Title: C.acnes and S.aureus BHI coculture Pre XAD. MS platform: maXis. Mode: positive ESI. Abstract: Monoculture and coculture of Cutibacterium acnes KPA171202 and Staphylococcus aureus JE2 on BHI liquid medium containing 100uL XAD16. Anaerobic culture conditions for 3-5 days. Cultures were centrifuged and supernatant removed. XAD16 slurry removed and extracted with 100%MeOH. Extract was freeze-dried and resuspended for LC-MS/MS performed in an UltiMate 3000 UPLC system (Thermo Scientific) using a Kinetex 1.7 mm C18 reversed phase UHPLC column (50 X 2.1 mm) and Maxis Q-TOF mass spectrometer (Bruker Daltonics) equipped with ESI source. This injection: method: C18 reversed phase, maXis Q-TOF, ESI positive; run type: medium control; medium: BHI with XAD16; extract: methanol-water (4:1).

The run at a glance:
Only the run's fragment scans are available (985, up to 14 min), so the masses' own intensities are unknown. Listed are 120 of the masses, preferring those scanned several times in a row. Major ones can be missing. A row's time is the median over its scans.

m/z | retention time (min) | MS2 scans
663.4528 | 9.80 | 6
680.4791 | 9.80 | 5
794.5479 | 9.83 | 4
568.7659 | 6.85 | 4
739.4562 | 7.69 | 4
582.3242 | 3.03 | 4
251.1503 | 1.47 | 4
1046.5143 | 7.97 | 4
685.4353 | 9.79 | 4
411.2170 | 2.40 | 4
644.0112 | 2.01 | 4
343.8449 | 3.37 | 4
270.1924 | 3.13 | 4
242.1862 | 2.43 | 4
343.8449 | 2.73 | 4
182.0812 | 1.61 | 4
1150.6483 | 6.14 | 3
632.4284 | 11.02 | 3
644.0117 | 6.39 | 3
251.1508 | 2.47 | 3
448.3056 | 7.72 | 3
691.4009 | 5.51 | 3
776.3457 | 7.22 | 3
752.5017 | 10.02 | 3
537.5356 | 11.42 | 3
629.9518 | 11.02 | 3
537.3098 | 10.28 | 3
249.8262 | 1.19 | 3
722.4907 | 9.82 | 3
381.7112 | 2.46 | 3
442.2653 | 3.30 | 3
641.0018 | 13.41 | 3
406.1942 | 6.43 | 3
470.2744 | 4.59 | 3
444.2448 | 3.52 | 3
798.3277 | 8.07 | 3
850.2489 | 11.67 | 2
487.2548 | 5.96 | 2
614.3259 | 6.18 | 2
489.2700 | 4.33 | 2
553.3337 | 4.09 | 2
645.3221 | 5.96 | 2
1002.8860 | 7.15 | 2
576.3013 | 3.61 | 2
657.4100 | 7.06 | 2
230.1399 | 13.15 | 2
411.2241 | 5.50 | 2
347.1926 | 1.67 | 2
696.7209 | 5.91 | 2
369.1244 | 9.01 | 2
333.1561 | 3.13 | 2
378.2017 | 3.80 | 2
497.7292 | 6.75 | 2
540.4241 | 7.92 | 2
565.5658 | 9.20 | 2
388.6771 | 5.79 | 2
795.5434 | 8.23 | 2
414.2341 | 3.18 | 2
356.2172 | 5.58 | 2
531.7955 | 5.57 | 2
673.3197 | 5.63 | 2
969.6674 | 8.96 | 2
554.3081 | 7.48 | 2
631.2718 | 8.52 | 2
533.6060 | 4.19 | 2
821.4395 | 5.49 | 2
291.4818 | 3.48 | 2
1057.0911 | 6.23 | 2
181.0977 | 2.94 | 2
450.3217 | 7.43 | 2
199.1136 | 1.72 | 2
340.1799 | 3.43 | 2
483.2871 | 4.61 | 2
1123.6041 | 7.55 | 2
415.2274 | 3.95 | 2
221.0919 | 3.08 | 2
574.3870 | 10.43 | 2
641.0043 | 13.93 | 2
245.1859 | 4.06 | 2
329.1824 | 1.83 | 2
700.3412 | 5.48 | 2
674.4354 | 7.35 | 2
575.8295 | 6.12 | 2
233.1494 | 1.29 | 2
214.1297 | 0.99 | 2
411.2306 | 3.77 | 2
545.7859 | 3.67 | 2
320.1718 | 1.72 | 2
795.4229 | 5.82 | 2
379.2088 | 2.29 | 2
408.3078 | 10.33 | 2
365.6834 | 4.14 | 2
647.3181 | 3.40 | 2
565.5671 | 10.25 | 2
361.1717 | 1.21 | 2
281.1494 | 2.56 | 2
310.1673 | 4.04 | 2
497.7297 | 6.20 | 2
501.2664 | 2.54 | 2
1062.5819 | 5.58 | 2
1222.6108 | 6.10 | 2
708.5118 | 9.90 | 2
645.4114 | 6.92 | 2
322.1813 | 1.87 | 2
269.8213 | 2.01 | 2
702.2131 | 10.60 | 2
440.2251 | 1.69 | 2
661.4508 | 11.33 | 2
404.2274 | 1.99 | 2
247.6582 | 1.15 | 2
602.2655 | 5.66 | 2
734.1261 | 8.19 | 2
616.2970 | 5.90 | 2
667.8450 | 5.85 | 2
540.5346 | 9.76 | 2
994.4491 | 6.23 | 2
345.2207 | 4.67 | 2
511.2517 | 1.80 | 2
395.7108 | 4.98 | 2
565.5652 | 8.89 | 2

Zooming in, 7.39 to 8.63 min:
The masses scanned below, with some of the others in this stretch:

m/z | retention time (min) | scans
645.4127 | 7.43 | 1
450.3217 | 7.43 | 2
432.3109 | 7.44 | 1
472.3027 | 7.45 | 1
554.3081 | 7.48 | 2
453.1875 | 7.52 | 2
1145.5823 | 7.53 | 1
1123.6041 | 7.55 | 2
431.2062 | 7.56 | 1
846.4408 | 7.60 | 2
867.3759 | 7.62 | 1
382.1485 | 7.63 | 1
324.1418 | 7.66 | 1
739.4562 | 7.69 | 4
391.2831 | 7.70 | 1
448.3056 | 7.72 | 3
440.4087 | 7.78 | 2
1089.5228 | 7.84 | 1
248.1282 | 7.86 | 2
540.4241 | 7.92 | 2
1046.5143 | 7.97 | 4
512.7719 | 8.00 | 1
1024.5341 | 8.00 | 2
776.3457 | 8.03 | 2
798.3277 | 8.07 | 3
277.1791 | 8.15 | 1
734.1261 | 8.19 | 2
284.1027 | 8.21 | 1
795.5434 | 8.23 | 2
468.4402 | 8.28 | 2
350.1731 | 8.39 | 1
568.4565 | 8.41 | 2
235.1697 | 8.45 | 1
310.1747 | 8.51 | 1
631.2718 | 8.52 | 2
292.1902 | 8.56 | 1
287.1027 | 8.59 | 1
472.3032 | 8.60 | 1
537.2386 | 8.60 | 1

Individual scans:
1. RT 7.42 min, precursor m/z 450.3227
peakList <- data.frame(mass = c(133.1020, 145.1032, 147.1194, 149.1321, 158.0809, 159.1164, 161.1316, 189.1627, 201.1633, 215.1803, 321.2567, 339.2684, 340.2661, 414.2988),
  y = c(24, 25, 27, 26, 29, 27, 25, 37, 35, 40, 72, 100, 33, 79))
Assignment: Tentatively Glycoursodeoxycholic acid, CC(CCC(=O)NCC(=O)O)C1CCC2C3C(O)CC4CC(O)CCC4(C)C3CCC12C (C26H43NO5, [M+H]+). Confidence 0.62. Likely class: Steroids and steroid derivatives.
Possible structures for C26H43NO5 [M+H]+ (probability):
62% Glycoursodeoxycholic acid, CC(CCC(=O)NCC(=O)O)C1CCC2C3C(O)CC4CC(O)CCC4(C)C3CCC12C
3% glycodeoxycholic acid, CC(CCC(=O)NCC(=O)O)C1CCC2C3CCC4CC(O)CCC4(C)C3CC(O)C12C
35% other
Peaks:
414.2988 = C26H40NO3+
339.2684 = C24H35O+
321.2567 = C24H33+
215.1803 = C16H23+
201.1633 = C15H21+
161.1316 = C12H17+
159.1164 = C12H15+
158.0809 = C7H12NO3+
149.1321 = C11H17+
133.1020 = C10H13+

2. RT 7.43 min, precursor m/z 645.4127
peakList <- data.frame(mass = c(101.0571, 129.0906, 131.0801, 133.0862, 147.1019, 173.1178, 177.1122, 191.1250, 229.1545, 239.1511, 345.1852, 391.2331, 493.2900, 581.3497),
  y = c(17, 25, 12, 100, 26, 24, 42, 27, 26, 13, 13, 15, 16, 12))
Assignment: Small ions: 173.1178 C9H17O3+, 147.1019 C7H15O3+, 133.0862 C6H13O3+. Often a marker: 133.0862 (polyethylene glycol unit); isomers are possible. No formula scored well. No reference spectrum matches.

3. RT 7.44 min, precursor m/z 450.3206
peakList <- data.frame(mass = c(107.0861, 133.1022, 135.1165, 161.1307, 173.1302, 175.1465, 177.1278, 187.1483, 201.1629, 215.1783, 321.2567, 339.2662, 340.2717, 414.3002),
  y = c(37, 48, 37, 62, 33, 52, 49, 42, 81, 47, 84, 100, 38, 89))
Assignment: The ion is C26H44NO5+. A better scan would help confirm this.

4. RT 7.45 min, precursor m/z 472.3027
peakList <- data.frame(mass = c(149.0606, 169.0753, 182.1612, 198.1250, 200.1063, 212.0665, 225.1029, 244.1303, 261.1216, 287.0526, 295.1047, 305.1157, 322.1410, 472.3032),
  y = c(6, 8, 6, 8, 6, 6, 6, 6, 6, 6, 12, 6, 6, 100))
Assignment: Elutes with scan 1, and together they fit one molecule, C26H43NO5, as [M+H]+ there and [M+Na]+ here. So this ion is probably C26H43NNaO5+.

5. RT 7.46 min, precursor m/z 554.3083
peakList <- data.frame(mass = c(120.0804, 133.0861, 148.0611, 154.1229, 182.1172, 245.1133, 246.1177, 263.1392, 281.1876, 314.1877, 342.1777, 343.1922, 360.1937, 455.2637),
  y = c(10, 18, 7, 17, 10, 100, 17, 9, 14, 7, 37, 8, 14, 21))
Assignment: Small ions: 154.1229 C9H16NO+, 133.0861 C6H13O3+, 120.0804 C8H10N+. Often a marker: 133.0861 (polyethylene glycol unit); isomers are possible. No formula scored well. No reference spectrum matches.

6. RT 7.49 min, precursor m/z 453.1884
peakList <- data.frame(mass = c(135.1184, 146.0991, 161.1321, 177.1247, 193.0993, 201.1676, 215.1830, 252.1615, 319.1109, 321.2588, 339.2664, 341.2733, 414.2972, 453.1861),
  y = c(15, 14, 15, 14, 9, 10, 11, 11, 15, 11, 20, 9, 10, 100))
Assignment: Ion formula probably C24H30NaO7+. This ion alone may not settle the call.

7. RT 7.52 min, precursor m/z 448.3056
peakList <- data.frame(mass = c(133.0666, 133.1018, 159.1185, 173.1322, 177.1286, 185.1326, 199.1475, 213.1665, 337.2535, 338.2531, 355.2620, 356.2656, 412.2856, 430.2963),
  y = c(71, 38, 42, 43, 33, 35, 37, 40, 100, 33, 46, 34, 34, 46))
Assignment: The ion is C26H42NO5+.

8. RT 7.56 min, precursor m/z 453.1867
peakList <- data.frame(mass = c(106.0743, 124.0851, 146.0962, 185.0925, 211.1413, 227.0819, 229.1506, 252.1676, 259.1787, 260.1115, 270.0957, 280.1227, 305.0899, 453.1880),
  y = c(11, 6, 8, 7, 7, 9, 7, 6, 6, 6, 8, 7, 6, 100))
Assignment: Ion formula probably C24H30NaO7+. This ion alone may not settle the call.

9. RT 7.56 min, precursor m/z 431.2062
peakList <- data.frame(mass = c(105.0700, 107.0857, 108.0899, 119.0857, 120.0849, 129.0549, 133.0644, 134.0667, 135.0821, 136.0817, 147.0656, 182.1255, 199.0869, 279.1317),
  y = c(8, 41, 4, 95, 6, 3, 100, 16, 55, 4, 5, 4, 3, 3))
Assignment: Ion formula probably C24H31O7+. Confidence 0.58.
Peaks:
147.0656 = C6H11O4+
133.0644 = C9H9O+
119.0857 = C9H11+
107.0857 = C8H11+
105.0700 = C8H9+

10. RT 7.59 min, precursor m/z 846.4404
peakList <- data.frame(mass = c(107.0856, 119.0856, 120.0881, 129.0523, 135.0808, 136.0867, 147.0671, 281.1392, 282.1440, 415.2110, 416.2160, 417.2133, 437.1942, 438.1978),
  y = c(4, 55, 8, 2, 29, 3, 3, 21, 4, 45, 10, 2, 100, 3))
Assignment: Small ions: 135.0808 C9H11O+, 119.0856 C9H11+. No formula scored well. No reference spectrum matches.

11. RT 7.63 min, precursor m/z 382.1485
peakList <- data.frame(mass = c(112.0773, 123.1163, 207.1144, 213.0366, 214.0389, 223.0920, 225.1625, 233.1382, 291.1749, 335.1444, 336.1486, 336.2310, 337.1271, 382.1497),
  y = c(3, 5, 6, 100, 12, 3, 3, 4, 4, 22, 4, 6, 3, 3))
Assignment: Ion formula probably C16H25NNaO8+. Confidence 0.64.
Peaks:
382.1497 = precursor
233.1382 = C11H21O5+
213.0366 = C7H10NaO6+
123.1163 = C9H15+

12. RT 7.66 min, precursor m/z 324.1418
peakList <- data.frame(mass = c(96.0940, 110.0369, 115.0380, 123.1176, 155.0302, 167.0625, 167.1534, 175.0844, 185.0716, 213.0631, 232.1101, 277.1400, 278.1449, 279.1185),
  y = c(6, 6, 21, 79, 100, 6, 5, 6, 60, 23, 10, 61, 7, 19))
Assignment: Small ions: 123.1176 C9H15+. No formula scored well. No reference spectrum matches.

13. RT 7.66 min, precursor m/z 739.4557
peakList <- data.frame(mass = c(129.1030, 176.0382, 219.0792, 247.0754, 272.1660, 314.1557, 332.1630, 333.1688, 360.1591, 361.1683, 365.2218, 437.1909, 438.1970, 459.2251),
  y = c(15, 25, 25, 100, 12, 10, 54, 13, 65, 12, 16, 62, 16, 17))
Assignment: Small ions: 129.1030 C6H13N2O+. No formula scored well. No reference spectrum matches.

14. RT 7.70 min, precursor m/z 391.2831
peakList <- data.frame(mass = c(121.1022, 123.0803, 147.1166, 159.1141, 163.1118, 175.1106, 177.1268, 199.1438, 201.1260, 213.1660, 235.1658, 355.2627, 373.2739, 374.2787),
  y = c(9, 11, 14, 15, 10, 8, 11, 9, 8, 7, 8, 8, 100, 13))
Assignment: Ion C24H39O4+, likely [M+H]+ of C24H38O4; structure open. A better scan would help confirm this. Confidence 0.71.
Peaks:
373.2739 = C24H37O3+
355.2627 = C24H35O2+
177.1268 = C12H17O+
163.1118 = C11H15O+
147.1166 = C11H15+
123.0803 = C8H11O+
121.1022 = C9H13+

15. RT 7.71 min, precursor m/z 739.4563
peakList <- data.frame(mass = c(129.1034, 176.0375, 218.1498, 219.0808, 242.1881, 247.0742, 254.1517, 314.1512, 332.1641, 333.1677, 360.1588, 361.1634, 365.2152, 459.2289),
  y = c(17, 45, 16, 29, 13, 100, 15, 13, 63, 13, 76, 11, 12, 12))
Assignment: No formula scored well. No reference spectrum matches.

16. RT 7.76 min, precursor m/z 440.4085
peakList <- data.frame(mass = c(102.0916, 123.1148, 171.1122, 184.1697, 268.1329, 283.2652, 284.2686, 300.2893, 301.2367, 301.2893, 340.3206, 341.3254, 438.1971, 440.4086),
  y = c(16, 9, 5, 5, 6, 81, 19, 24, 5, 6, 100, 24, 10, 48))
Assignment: Ion C27H54NO3+, likely [M+H]+ of C27H53NO3; structure open. Confidence 0.87. Likely class: Fatty Acyls. A better scan would help confirm this.
Possible structures for C27H53NO3 [M+H]+ (probability):
17% CCCCCCCCCCCCCCCC(=O)OCCN1C(C)(C)CC(O)CC1(C)C (in silico)
83% other
Peaks:
440.4086 = precursor
340.3206 = C21H42NO2+
300.2893 = C18H38NO2+
184.1697 = C11H22NO+
102.0916 = C5H12NO+

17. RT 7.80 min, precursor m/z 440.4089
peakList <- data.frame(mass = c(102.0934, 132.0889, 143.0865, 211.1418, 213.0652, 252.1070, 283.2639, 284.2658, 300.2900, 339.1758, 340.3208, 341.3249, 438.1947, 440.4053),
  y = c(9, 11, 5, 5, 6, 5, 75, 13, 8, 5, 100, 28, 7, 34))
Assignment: Ion C27H54NO3+, likely [M+H]+ of C27H53NO3; structure open. A better scan would help confirm this. Confidence 0.82.
Possible structures for C27H53NO3 [M+H]+ (probability):
18% CCCCCCCCCCCCCCCC(=O)OCCN1C(C)(C)CC(O)CC1(C)C (in silico)
82% other
Peaks:
440.4053 = precursor
340.3208 = C21H42NO2+
300.2900 = C18H38NO2+
283.2639 = C18H35O2+

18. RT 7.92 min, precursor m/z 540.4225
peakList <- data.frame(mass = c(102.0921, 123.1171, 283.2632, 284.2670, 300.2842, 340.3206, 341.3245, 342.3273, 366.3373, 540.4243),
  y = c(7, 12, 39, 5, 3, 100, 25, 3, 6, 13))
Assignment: Ion C31H58NO6+, likely [M+H]+ of C31H57NO6; structure open. Confidence 0.81. Likely class: Fatty Acyls.
Possible structures for C31H57NO6 [M+H]+ (probability):
23% CCCCCCCCCCCCCCCC(=O)OCCN1C(C)(C)CC(OC(=O)CCC(=O)O)CC1(C)C (in silico)
77% other
Peaks:
540.4243 = precursor
366.3373 = C23H44NO2+
340.3206 = C21H42NO2+
283.2632 = C18H35O2+
123.1171 = C9H15+
102.0921 = C5H12NO+

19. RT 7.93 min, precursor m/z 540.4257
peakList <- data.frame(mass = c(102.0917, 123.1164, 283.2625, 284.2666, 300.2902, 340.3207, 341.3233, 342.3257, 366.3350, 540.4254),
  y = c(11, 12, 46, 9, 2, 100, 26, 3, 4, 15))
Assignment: Ion C31H58NO6+, likely [M+H]+ of C31H57NO6; structure open. Confidence 0.81. Likely class: Fatty Acyls.
Possible structures for C31H57NO6 [M+H]+ (probability):
23% CCCCCCCCCCCCCCCC(=O)OCCN1C(C)(C)CC(OC(=O)CCC(=O)O)CC1(C)C (in silico)
77% other
Peaks:
540.4254 = precursor
366.3350 = C23H44NO2+
340.3207 = C21H42NO2+
283.2625 = C18H35O2+
123.1164 = C9H15+
102.0917 = C5H12NO+

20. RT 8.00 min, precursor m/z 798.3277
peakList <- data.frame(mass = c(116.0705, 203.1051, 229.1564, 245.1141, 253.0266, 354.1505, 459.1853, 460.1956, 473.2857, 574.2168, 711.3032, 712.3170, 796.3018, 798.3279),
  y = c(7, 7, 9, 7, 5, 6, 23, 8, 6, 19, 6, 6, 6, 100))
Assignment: Ion C35H49N7NaO13+, likely [M+Na]+ of C35H49N7O13; structure open. Confidence 0.86. Likely class: Polypeptides. This ion alone may not settle the call.
Peaks:
798.3279 = precursor
229.1564 = C14H22NaO+
116.0705 = C5H10NO2+

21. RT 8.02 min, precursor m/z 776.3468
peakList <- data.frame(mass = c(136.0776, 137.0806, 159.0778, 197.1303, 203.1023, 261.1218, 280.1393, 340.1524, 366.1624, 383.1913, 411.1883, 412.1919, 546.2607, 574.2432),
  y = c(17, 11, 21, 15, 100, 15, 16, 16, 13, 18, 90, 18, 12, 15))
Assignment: Elutes with scan 20, and the two masses fit one molecule, C35H49N7O13, as [M+Na]+ there and [M+H]+ here. The ion is then C35H50N7O13+.
Possible structures for C35H49N7O13 [M+H]+ (probability):
10% CC(C)CC(NC(=O)C1CCC(=O)N1)C(=O)NC(CC(=O)O)C(=O)NC(C)C(=O)NC(Cc1ccc(O)cc1)C(=O)N1CCCC1C(=O)NC(CO)C(=O)O (in silico)
90% other
Peaks:
411.1883 = C18H27N4O7+
366.1624 = C12H24N5O8+
340.1524 = C16H18N7O2+
203.1023 = C8H15N2O4+
137.0806 = C5H13O4+

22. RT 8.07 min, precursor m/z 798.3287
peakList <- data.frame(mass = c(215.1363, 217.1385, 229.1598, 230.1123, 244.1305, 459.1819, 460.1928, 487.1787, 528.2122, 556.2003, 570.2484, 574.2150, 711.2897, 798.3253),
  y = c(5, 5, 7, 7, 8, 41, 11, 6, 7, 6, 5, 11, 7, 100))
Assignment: Ion C35H49N7NaO13+, likely [M+Na]+ of C35H49N7O13; structure open. Confidence 0.86. Likely class: Polypeptides. This ion alone may not settle the call.
Peaks:
798.3253 = precursor
229.1598 = C16H21O+
215.1363 = C8H20N2NaO3+

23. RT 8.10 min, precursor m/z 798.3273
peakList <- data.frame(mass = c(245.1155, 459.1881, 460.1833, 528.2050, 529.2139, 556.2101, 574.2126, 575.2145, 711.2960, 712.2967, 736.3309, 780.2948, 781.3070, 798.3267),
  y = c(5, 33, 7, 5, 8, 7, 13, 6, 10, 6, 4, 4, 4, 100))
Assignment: Ion C35H49N7NaO13+, likely [M+Na]+ of C35H49N7O13; structure open. This ion alone may not settle the call. Confidence 0.83.
Peaks:
798.3267 = precursor
736.3309 = C34H47N7NaO10+
712.2967 = C33H42N7O11+

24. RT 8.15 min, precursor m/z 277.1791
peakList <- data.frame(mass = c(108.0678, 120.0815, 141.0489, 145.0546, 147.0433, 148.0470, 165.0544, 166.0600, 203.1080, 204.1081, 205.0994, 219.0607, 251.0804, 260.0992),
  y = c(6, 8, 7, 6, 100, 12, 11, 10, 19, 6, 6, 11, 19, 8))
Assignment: Ion C17H25O3+, likely [M+H]+ of C17H24O3; structure open. Confidence 0.89.
Peaks:
165.0544 = C9H9O3+
147.0433 = C9H7O2+

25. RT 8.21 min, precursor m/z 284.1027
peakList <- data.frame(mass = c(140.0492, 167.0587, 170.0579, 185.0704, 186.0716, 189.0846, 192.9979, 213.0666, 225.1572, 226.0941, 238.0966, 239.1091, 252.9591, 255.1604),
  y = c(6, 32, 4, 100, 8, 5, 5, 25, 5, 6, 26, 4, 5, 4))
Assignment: Ion C15H14N3O3+, likely [M+H]+ of C15H13N3O3; structure open. A better scan would help confirm this. Confidence 0.93.
Possible structures for C15H13N3O3 [M+H]+ (probability):
26% 2-(9H-pyrido[3,4-b]indole-3-carbonylamino)propanoic acid, CC(NC(=O)c1cc2c(cn1)[nH]c1ccccc12)C(=O)O
13% CC(NC(=O)c1nccc2c1[nH]c1ccccc12)C(=O)O (in silico)
61% other
Peaks:
238.0966 = C14H12N3O+
213.0666 = C12H9N2O2+
185.0704 = C11H9N2O+
167.0587 = C8H9NO3+•
140.0492 = C10H6N+

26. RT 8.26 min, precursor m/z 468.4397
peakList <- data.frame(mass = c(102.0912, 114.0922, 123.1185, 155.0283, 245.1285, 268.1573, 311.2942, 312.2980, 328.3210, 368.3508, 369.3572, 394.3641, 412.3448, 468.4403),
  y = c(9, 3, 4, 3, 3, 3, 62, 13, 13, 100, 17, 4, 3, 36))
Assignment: Tentatively CCCCCCCCCCCCCCCCCC(=O)OCCN1C(C)(C)CC(O)CC1(C)C or a related isomer (C29H57NO3, [M+H]+). A better scan would help confirm this. Confidence 0.65.
Peaks:
468.4403 = precursor
368.3508 = C23H46NO2+
328.3210 = C20H42NO2+
311.2942 = C20H39O2+
102.0912 = C5H12NO+

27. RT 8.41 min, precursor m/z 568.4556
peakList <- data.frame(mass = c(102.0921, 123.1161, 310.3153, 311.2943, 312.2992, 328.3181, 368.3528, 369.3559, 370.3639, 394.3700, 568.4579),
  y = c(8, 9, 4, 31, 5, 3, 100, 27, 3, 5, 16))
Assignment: Ion C33H62NO6+, likely [M+H]+ of C33H61NO6; structure open. Confidence 0.85.
Possible structures for C33H61NO6 [M+H]+ (probability):
21% CCCCCCCCCCCCCCCCCC(=O)OCCN1C(C)(C)CC(OC(=O)CCC(=O)O)CC1(C)C (in silico)
79% other
Peaks:
568.4579 = precursor
394.3700 = C25H48NO2+
368.3528 = C23H46NO2+
311.2943 = C20H39O2+
123.1161 = C9H15+
102.0921 = C5H12NO+

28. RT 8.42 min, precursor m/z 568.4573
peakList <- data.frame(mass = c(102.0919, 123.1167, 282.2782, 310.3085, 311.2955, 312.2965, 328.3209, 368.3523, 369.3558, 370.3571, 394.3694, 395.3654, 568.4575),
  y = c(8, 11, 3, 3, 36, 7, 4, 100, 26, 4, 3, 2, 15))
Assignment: Ion C33H62NO6+, likely [M+H]+ of C33H61NO6; structure open. Confidence 0.85.
Possible structures for C33H61NO6 [M+H]+ (probability):
21% CCCCCCCCCCCCCCCCCC(=O)OCCN1C(C)(C)CC(OC(=O)CCC(=O)O)CC1(C)C (in silico)
79% other
Peaks:
568.4575 = precursor
368.3523 = C23H46NO2+
328.3209 = C20H42NO2+
311.2955 = C20H39O2+
123.1167 = C9H15+
102.0919 = C5H12NO+

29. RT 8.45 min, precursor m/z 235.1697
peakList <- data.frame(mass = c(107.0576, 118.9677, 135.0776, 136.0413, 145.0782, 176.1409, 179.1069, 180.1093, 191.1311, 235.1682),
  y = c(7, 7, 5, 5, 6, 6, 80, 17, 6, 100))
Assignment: Likely 3,5-Ditert-butyl-4-hydroxybenzaldehyde, CC(C)(C)c1cc(C=O)cc(C(C)(C)C)c1O (C15H22O2, [M+H]+). A better scan would help confirm this. Confidence 0.83.
Possible structures for C15H22O2 [M+H]+ (probability):
83% 3,5-Ditert-butyl-4-hydroxybenzaldehyde, CC(C)(C)c1cc(C=O)cc(C(C)(C)C)c1O
4% 3,5-Di-tert-butylsalicylaldehyde, CC(C)(C)c1cc(C=O)c(O)c(C(C)(C)C)c1
13% other
Peaks:
235.1682 = precursor
179.1069 = C11H15O2+

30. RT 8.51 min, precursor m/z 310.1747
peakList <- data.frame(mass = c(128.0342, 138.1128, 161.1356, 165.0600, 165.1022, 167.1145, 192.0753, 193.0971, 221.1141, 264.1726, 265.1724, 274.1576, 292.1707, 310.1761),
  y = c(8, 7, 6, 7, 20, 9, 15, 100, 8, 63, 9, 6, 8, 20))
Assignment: Ion C15H24N3O4+, likely [M+H]+ of C15H23N3O4; structure open. Confidence 0.92. Likely class: Carboxylic acids and derivatives. A better scan would help confirm this.
Peaks:
310.1761 = precursor
193.0971 = C10H13N2O2+
165.1022 = C9H13N2O+
128.0342 = C5H6NO3+

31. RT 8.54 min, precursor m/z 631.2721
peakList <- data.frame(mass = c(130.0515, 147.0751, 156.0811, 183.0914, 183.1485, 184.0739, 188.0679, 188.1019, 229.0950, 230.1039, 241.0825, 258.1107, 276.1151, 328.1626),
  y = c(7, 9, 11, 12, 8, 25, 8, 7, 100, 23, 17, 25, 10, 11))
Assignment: Small ions: 156.0811 C11H10N+. No formula scored well. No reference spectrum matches.

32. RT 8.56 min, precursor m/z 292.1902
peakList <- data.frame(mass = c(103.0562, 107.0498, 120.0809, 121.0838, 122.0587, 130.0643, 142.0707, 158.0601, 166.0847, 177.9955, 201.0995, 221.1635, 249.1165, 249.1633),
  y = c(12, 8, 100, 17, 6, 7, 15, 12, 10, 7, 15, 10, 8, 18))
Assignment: Likely Phe-C8:0, CCCCCCCC(=O)NC(Cc1ccccc1)C(=O)O or a close isomer (C17H25NO3, [M+H]+). Confidence 0.77. Likely class: Carboxylic acids and derivatives.
Possible structures for C17H25NO3 [M+H]+ (probability):
36% Phe-C8:0, CCCCCCCC(=O)NC(Cc1ccccc1)C(=O)O
64% other
Peaks:
158.0601 = C10H8NO+
130.0643 = C9H8N+
120.0809 = C8H10N+
107.0498 = C7H7O+

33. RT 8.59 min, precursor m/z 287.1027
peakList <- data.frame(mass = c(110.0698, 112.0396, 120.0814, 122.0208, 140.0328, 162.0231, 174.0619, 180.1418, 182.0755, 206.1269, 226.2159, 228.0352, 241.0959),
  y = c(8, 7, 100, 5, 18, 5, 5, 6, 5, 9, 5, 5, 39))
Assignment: Ion C15H15N2O4+, likely [M+H]+ of C15H14N2O4; structure open. A better scan would help confirm this. Confidence 0.77.
Peaks:
241.0959 = C14H13N2O2+
120.0814 = C8H10N+
112.0396 = C5H6NO2+

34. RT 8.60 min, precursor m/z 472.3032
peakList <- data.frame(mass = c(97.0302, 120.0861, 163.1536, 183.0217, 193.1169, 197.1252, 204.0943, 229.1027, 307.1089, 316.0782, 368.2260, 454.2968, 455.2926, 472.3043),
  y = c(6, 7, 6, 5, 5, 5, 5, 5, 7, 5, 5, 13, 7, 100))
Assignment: Ion formula probably C26H43NNaO5+. A better scan would help confirm this.

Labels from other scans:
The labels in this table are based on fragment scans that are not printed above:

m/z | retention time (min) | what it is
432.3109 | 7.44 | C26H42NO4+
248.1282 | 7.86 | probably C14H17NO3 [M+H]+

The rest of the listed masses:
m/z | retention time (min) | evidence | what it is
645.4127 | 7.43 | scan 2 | unassigned
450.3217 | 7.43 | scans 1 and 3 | tentatively Glycoursodeoxycholic acid, C26H43NO5 [M+H]+
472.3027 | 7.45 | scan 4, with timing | probably [M+Na]+ of the molecule that gives 450.3217 (tentatively Glycoursodeoxycholic acid)
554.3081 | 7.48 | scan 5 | unassigned
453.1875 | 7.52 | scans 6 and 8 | tentatively C24H30NaO7+
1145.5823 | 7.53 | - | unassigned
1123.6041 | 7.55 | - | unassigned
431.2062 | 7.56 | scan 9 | tentatively C24H31O7+
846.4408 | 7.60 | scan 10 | unassigned
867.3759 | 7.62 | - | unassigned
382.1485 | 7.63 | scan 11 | tentatively C16H25NNaO8+
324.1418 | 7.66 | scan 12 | unassigned
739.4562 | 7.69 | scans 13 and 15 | unassigned
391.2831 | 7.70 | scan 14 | probably C24H38O4 [M+H]+
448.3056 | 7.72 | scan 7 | probably C26H42NO5+
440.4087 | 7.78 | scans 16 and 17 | probably C27H53NO3 [M+H]+
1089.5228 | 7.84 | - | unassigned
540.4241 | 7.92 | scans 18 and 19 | probably C31H57NO6 [M+H]+
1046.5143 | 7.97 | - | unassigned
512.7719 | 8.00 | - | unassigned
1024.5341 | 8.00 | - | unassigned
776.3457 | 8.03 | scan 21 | probably C35H49N7O13 [M+H]+
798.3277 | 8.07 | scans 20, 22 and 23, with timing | probably [M+Na]+ of the molecule that gives 776.3457 (C35H49N7O13)
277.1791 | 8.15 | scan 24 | probably C17H24O3 [M+H]+
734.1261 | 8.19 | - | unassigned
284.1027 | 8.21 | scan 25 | probably C15H13N3O3 [M+H]+
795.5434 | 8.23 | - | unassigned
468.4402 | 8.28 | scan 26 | tentatively CCCCCCCCCCCCCCCCCC(=O)OCCN1C(C)(C)CC(O)CC1(C)C or an isomer, C29H57NO3 [M+H]+, usually a lab contaminant
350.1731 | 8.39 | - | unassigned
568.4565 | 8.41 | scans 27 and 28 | probably C33H61NO6 [M+H]+
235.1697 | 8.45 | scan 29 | likely 3,5-Ditert-butyl-4-hydroxybenzaldehyde, C15H22O2 [M+H]+, usually a lab contaminant
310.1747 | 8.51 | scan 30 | probably C15H23N3O4 [M+H]+
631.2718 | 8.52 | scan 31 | unassigned
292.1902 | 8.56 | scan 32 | likely Phe-C8:0 or an isomer, C17H25NO3 [M+H]+
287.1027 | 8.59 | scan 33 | probably C15H14N2O4 [M+H]+
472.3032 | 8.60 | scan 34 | tentatively C26H43NNaO5+
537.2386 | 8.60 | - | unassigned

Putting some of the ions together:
- At 7.43 min, 2 masses probably come from one molecule, tentatively Glycoursodeoxycholic acid (C26H43NO5): 450.3217 [M+H]+ and 472.3027 [M+Na]+.
- At 8.03 min, 2 masses probably come from one molecule, C35H49N7O13: 776.3457 [M+H]+ and 798.3277 [M+Na]+.